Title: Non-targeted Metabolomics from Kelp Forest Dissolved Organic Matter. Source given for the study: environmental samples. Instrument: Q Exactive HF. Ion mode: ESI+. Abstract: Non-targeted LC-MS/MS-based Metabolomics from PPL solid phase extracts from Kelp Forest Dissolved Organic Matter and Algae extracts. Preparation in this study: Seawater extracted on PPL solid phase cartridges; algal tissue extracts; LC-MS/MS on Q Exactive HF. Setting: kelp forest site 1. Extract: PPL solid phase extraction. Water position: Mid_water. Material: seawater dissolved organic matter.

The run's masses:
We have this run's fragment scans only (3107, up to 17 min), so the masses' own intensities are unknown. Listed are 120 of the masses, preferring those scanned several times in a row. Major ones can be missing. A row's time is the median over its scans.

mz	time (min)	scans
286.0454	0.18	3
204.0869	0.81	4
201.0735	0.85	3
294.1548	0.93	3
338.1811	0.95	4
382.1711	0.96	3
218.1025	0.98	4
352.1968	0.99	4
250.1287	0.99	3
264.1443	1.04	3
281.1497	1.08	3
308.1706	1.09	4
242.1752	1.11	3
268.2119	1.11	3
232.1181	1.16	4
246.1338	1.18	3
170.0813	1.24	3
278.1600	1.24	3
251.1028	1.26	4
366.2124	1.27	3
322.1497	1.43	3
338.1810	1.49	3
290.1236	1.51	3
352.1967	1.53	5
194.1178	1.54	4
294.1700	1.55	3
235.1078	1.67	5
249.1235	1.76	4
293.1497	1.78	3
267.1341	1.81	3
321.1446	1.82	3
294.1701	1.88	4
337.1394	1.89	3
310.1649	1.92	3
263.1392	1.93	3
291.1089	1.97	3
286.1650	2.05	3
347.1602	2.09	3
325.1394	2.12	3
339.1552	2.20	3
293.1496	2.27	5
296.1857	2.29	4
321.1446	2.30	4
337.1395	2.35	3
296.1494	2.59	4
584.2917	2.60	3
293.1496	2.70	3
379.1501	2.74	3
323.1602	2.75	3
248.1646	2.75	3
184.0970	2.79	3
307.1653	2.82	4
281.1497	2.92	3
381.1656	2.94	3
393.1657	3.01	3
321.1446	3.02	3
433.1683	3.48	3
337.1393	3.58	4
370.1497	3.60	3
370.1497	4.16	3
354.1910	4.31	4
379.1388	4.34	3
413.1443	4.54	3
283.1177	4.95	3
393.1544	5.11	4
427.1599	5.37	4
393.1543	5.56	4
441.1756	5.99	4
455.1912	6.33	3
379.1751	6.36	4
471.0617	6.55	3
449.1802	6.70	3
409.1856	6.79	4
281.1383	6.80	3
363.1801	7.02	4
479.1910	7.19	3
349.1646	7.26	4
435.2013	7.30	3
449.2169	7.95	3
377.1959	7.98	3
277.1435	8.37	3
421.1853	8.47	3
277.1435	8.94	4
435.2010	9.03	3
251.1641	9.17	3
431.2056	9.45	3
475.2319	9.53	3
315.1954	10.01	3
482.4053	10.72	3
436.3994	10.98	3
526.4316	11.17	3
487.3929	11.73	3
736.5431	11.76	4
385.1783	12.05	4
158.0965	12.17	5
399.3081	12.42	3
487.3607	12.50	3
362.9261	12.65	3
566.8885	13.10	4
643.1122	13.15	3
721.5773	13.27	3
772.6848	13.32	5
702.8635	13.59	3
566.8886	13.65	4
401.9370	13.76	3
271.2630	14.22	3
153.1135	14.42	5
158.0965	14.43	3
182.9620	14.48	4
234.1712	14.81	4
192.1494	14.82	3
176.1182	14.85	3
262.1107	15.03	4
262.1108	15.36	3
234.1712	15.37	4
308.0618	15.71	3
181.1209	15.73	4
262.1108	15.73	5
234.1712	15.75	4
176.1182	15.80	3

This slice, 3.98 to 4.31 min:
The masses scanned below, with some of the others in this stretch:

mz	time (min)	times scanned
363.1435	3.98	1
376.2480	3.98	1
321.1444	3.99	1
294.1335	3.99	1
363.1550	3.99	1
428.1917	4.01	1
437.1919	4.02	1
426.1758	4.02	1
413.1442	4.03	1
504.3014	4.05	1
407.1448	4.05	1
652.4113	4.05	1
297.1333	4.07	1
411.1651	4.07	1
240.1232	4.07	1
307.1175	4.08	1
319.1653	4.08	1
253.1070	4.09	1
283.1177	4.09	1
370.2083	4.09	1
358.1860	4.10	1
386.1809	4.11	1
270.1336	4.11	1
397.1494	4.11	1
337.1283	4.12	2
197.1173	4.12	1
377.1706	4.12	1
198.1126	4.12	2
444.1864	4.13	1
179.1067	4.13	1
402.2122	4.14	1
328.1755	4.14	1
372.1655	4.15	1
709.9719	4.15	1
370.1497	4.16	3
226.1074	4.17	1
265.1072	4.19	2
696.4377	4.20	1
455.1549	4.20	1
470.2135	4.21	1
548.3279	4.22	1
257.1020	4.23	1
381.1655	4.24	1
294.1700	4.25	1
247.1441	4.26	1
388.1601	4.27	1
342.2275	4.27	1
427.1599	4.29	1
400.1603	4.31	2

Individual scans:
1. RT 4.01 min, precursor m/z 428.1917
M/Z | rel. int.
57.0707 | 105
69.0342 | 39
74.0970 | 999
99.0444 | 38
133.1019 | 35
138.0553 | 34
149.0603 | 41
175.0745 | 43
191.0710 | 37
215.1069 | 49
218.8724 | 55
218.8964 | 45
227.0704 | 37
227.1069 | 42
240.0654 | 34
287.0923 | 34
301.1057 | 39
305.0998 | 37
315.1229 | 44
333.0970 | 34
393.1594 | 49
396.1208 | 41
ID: Ion formula probably C20H30NO9+. Another ion of the same compound would help confirm this. Estimated probability 0.76.

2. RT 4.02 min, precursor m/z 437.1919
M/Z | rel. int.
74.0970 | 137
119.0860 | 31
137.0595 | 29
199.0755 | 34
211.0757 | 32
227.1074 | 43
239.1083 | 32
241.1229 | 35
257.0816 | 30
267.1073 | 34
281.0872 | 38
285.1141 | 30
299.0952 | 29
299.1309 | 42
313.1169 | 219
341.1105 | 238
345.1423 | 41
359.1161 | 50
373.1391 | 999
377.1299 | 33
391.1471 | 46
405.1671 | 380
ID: Losses from the precursor: CH4O to 405.1671. Low-mass fragments fit 74.0970 C4H12N+. Ranked ion formulas (unconfirmed): C21H29N2O8+, score 0.39.

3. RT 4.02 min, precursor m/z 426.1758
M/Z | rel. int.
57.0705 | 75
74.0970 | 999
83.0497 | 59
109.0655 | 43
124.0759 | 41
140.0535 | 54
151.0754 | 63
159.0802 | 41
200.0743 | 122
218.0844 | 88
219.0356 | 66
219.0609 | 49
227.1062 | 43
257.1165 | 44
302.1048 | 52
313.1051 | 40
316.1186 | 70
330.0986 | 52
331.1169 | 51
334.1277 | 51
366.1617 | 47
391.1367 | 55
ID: Ion formula probably C20H28NO9+. Estimated probability 0.54.

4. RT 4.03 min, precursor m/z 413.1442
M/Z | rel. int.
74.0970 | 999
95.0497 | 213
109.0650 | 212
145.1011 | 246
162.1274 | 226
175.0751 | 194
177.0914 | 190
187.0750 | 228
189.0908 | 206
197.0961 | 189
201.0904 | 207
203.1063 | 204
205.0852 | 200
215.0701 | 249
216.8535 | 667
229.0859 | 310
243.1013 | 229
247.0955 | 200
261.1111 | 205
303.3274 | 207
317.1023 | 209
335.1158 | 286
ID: Ion formula probably C19H25O10+. Estimated probability 0.81.

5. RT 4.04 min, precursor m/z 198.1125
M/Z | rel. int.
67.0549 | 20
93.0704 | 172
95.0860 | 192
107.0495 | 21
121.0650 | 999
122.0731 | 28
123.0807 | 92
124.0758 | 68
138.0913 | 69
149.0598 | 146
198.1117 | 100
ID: The ion is C10H16NO3+. Estimated probability 0.99.

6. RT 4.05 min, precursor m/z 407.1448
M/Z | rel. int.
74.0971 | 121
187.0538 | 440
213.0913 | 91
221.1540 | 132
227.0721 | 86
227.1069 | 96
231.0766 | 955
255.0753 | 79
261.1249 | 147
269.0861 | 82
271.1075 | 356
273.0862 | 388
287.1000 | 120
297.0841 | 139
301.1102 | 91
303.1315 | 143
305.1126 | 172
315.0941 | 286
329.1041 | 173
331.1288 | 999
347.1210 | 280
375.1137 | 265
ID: Ion formula probably C19H23N2O8+. Estimated probability 0.67.

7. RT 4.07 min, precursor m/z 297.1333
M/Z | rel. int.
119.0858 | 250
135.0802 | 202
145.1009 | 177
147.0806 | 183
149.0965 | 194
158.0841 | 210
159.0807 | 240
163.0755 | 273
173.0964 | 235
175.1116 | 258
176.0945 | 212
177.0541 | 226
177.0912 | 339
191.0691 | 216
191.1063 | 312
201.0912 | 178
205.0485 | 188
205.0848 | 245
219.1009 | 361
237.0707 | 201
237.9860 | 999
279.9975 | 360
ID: Losses from the precursor: C6H10O5 to 135.0802. The ion is C15H21O6+. Estimated probability 0.93.
Ranked candidates for C15H20O6 [M+H]+:
  Cyclocalopin A, CC1=CCC2(C(O)C1=O)C1C(C)COC(=O)C1OC2(C)O, p=0.20
  CC1CCC2C3(CO3)C(=O)OC3OC4(C)CCC1C32OO4, p=0.08
  not listed, p=0.72

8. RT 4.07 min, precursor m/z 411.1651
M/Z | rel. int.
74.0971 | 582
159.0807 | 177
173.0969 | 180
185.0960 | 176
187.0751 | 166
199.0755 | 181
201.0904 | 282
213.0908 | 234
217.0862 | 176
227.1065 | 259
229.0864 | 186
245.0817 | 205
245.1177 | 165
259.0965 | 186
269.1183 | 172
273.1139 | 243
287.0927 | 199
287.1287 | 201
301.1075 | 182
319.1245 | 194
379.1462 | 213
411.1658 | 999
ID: Ion formula probably C20H27O9+. Estimated probability 0.81.

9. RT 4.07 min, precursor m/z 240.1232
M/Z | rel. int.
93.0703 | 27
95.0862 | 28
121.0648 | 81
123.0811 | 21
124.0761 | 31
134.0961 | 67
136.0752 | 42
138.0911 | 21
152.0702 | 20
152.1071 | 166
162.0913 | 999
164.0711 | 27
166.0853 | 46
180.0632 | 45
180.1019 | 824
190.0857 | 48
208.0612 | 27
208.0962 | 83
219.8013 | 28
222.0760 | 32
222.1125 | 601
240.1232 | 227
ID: The ion is C12H18NO4+. Estimated probability 1.00.

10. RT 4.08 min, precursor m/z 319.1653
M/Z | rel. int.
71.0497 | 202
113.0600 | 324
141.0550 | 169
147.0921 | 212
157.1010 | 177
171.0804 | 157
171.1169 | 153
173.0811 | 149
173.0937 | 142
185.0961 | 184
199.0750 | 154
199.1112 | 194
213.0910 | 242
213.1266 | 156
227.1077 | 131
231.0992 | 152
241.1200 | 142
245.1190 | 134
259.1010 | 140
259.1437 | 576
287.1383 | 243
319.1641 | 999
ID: Losses from the precursor: CH4O to 287.1383, C2H4O2 to 259.1437. Ion formula probably C17H23N2O4+. Estimated probability 0.85.

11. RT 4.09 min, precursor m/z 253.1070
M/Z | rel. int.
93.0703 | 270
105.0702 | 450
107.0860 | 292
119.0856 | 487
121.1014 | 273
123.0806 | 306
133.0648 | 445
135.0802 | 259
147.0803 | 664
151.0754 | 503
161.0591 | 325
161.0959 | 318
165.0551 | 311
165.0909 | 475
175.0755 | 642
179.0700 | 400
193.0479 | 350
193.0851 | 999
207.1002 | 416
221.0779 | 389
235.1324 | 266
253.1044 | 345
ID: Losses from the precursor: C2H4O2 to 193.0851. The ion is C13H17O5+. Estimated probability 1.00.

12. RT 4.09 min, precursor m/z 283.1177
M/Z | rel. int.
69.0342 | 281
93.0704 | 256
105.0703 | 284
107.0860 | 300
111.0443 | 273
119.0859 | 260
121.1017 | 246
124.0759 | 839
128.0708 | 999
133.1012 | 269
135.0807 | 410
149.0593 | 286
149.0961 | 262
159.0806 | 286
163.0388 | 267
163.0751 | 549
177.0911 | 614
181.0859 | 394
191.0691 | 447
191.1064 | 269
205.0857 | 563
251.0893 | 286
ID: Losses from the precursor: C6H8O6 to 107.0860. Likely formula C14H18O6 ([M+H]+, ion C14H19O6+). Estimated probability 0.92.
Ranked candidates for C14H18O6 [M+H]+:
  CC1CCC2C(=O)C(=O)OC3OC4(C)CCC1C32OO4, p=0.37
  CC1C(=O)OC2OC3(C)CCC4CC(=O)CC1C42OO3, p=0.05
  not listed, p=0.58

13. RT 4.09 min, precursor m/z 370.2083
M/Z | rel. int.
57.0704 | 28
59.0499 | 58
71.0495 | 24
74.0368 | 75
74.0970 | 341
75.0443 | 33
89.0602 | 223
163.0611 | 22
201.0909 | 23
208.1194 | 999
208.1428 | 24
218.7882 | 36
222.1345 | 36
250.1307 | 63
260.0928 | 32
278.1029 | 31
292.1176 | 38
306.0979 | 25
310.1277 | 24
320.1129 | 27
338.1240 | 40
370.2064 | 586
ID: Low-mass fragments fit 89.0602 C4H9O2+, 74.0970 C4H12N+. Possible markers: 89.0602 (polyethylene glycol unit).

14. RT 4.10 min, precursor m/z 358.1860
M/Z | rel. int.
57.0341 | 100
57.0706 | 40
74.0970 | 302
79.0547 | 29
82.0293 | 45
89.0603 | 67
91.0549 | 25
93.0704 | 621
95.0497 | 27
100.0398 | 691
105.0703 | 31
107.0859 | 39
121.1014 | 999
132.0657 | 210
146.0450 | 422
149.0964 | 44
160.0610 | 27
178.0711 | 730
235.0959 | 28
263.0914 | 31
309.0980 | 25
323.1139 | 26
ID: The ion is C17H28NO7+. Estimated probability 0.93.

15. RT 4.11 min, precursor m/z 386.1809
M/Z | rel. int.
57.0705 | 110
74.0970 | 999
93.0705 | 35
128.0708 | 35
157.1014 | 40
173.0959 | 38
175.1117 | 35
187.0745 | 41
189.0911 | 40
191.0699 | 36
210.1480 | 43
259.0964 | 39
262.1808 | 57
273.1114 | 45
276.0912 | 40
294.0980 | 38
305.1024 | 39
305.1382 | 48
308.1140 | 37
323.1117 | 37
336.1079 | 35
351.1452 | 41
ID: Ion formula probably C18H28NO8+. Estimated probability 0.78.

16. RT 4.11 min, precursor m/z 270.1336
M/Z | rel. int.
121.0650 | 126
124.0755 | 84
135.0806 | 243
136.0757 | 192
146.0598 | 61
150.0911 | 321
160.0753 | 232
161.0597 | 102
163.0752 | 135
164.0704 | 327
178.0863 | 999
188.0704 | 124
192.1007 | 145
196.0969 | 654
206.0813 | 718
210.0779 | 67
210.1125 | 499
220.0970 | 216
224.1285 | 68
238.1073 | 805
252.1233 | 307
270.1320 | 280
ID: The ion is C13H20NO5+. Estimated probability 1.00.

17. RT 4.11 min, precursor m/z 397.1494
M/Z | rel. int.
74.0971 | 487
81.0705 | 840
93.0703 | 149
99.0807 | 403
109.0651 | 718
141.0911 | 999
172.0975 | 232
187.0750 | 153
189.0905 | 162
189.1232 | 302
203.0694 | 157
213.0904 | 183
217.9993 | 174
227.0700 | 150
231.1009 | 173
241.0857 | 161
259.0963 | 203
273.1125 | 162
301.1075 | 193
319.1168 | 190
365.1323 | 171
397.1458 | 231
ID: Likely formula C19H24O9 ([M+H]+, ion C19H25O9+). Estimated probability 0.93.

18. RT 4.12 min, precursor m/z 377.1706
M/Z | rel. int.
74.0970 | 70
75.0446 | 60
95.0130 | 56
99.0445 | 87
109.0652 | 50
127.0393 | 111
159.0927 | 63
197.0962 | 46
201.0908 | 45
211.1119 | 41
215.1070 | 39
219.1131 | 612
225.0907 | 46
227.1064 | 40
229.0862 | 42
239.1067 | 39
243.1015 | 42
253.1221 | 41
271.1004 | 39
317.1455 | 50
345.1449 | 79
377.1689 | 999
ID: Losses from the precursor: CH4O to 345.1449. Low-mass fragments fit 127.0393 C6H7O3+, 99.0445 C5H7O2+, 95.0130 C5H3O2+, 75.0446 C3H7O2+, 74.0970 C4H12N+. Ranked ion formulas (unconfirmed): C19H25N2O6+, score 0.61. If right, neutral C19H24N2O6, [M+H]+.

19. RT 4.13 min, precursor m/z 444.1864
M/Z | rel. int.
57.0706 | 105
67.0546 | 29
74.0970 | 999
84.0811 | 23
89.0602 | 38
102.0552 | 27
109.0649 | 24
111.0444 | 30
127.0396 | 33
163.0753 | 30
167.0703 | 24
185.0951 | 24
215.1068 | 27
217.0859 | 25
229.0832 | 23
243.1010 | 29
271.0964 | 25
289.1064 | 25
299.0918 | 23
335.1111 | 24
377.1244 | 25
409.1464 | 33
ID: Ion formula probably C20H30NO10+. Estimated probability 0.53.

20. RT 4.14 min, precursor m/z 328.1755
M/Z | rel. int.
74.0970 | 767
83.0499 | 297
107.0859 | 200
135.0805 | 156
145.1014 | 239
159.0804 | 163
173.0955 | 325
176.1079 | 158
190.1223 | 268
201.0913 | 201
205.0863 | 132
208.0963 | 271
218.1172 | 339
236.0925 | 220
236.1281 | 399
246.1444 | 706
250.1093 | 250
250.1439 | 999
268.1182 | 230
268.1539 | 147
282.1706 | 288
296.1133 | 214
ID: Losses from the precursor: CH2O2 to 282.1706, C2H4O2 to 268.1539. Likely formula C16H25NO6 ([M+H]+, ion C16H26NO6+). Estimated probability 0.83.

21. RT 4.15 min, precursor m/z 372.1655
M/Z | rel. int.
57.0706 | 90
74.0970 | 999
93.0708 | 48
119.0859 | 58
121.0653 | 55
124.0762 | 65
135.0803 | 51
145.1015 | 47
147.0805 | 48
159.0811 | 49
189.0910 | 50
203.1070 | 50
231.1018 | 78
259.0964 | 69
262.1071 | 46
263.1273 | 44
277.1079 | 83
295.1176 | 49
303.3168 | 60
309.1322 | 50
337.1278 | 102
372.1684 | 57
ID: Losses from the precursor: H2O + NH3 to 337.1278. Ion formula probably C17H26NO8+. Estimated probability 0.81.

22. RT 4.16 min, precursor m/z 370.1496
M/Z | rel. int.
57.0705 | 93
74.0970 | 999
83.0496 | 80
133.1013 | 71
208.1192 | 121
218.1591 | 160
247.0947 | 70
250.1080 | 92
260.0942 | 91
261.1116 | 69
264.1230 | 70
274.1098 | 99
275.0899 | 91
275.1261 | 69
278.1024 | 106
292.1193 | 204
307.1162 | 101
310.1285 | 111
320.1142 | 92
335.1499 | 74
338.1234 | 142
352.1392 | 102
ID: Ion formula probably C17H24NO8+. Estimated probability 0.89.

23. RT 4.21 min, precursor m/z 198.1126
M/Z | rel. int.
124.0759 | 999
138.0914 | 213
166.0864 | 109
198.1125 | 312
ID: Likely formula C10H15NO3 ([M+H]+, ion C10H16NO3+). Estimated probability 0.73.

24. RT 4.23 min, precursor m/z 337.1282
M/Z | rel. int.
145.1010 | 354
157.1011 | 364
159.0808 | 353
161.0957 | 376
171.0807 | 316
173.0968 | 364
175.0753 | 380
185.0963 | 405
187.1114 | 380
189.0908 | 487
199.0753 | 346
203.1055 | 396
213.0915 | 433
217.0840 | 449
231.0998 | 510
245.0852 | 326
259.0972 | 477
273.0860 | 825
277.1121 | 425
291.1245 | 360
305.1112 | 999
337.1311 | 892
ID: Losses from the precursor: C6H10O5 to 175.0753, C6H8O6 to 161.0957. Low-mass fragments fit 157.1011 C12H13+, 145.1010 C11H13+.

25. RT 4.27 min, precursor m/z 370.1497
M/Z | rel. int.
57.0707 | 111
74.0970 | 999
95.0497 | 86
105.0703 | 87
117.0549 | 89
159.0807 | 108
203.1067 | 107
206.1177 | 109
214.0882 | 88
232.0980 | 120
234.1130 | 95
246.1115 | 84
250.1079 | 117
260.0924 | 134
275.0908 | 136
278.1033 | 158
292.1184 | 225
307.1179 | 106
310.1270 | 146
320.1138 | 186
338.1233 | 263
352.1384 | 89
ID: The ion is C17H24NO8+. Estimated probability 0.93.

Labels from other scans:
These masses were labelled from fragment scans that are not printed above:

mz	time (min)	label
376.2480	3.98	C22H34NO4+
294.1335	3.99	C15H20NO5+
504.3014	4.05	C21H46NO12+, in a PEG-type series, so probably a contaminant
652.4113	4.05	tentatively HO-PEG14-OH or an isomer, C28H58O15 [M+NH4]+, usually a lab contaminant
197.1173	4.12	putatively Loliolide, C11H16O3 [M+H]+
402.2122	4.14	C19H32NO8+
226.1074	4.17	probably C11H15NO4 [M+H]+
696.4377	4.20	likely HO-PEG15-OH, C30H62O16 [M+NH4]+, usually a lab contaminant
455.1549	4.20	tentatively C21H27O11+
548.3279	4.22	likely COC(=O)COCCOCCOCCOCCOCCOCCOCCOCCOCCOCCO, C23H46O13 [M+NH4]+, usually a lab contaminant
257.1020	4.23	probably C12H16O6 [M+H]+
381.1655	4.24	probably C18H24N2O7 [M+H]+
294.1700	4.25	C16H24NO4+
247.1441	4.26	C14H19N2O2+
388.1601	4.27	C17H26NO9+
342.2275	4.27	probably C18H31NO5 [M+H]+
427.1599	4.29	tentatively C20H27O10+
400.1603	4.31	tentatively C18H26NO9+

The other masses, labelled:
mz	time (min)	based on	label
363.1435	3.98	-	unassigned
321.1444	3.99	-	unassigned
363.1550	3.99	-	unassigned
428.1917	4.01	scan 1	tentatively C20H30NO9+
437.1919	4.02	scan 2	unassigned
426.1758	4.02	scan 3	tentatively C20H28NO9+
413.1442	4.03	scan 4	tentatively C19H25O10+
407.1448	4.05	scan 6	tentatively C19H23N2O8+
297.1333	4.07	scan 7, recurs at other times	C15H21O6+ (perhaps background, or a peak's tail)
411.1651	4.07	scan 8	tentatively C20H27O9+
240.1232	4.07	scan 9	C12H18NO4+
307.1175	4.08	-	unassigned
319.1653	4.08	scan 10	tentatively C17H23N2O4+
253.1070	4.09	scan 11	C13H17O5+
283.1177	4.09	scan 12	probably C14H18O6 [M+H]+
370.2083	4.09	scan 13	unassigned
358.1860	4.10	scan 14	C17H28NO7+
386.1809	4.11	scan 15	tentatively C18H28NO8+
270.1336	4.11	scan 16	C13H20NO5+
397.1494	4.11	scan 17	probably C19H24O9 [M+H]+
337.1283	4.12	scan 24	unassigned
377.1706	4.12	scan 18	unassigned
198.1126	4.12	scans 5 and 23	probably C10H15NO3 [M+H]+
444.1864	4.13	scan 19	tentatively C20H30NO10+
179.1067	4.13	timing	probably [M+H-H2O]+ of the molecule that gives 197.1173 (putatively Loliolide)
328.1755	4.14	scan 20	probably C16H25NO6 [M+H]+
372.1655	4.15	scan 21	tentatively C17H26NO8+
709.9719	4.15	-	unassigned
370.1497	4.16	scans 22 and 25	tentatively C17H24NO8+
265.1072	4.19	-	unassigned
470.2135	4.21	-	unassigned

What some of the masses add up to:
- At 4.12 min, 2 masses probably come from one molecule, putatively Loliolide (C11H16O3): 197.1173 [M+H]+ and 179.1067 [M+H-H2O]+.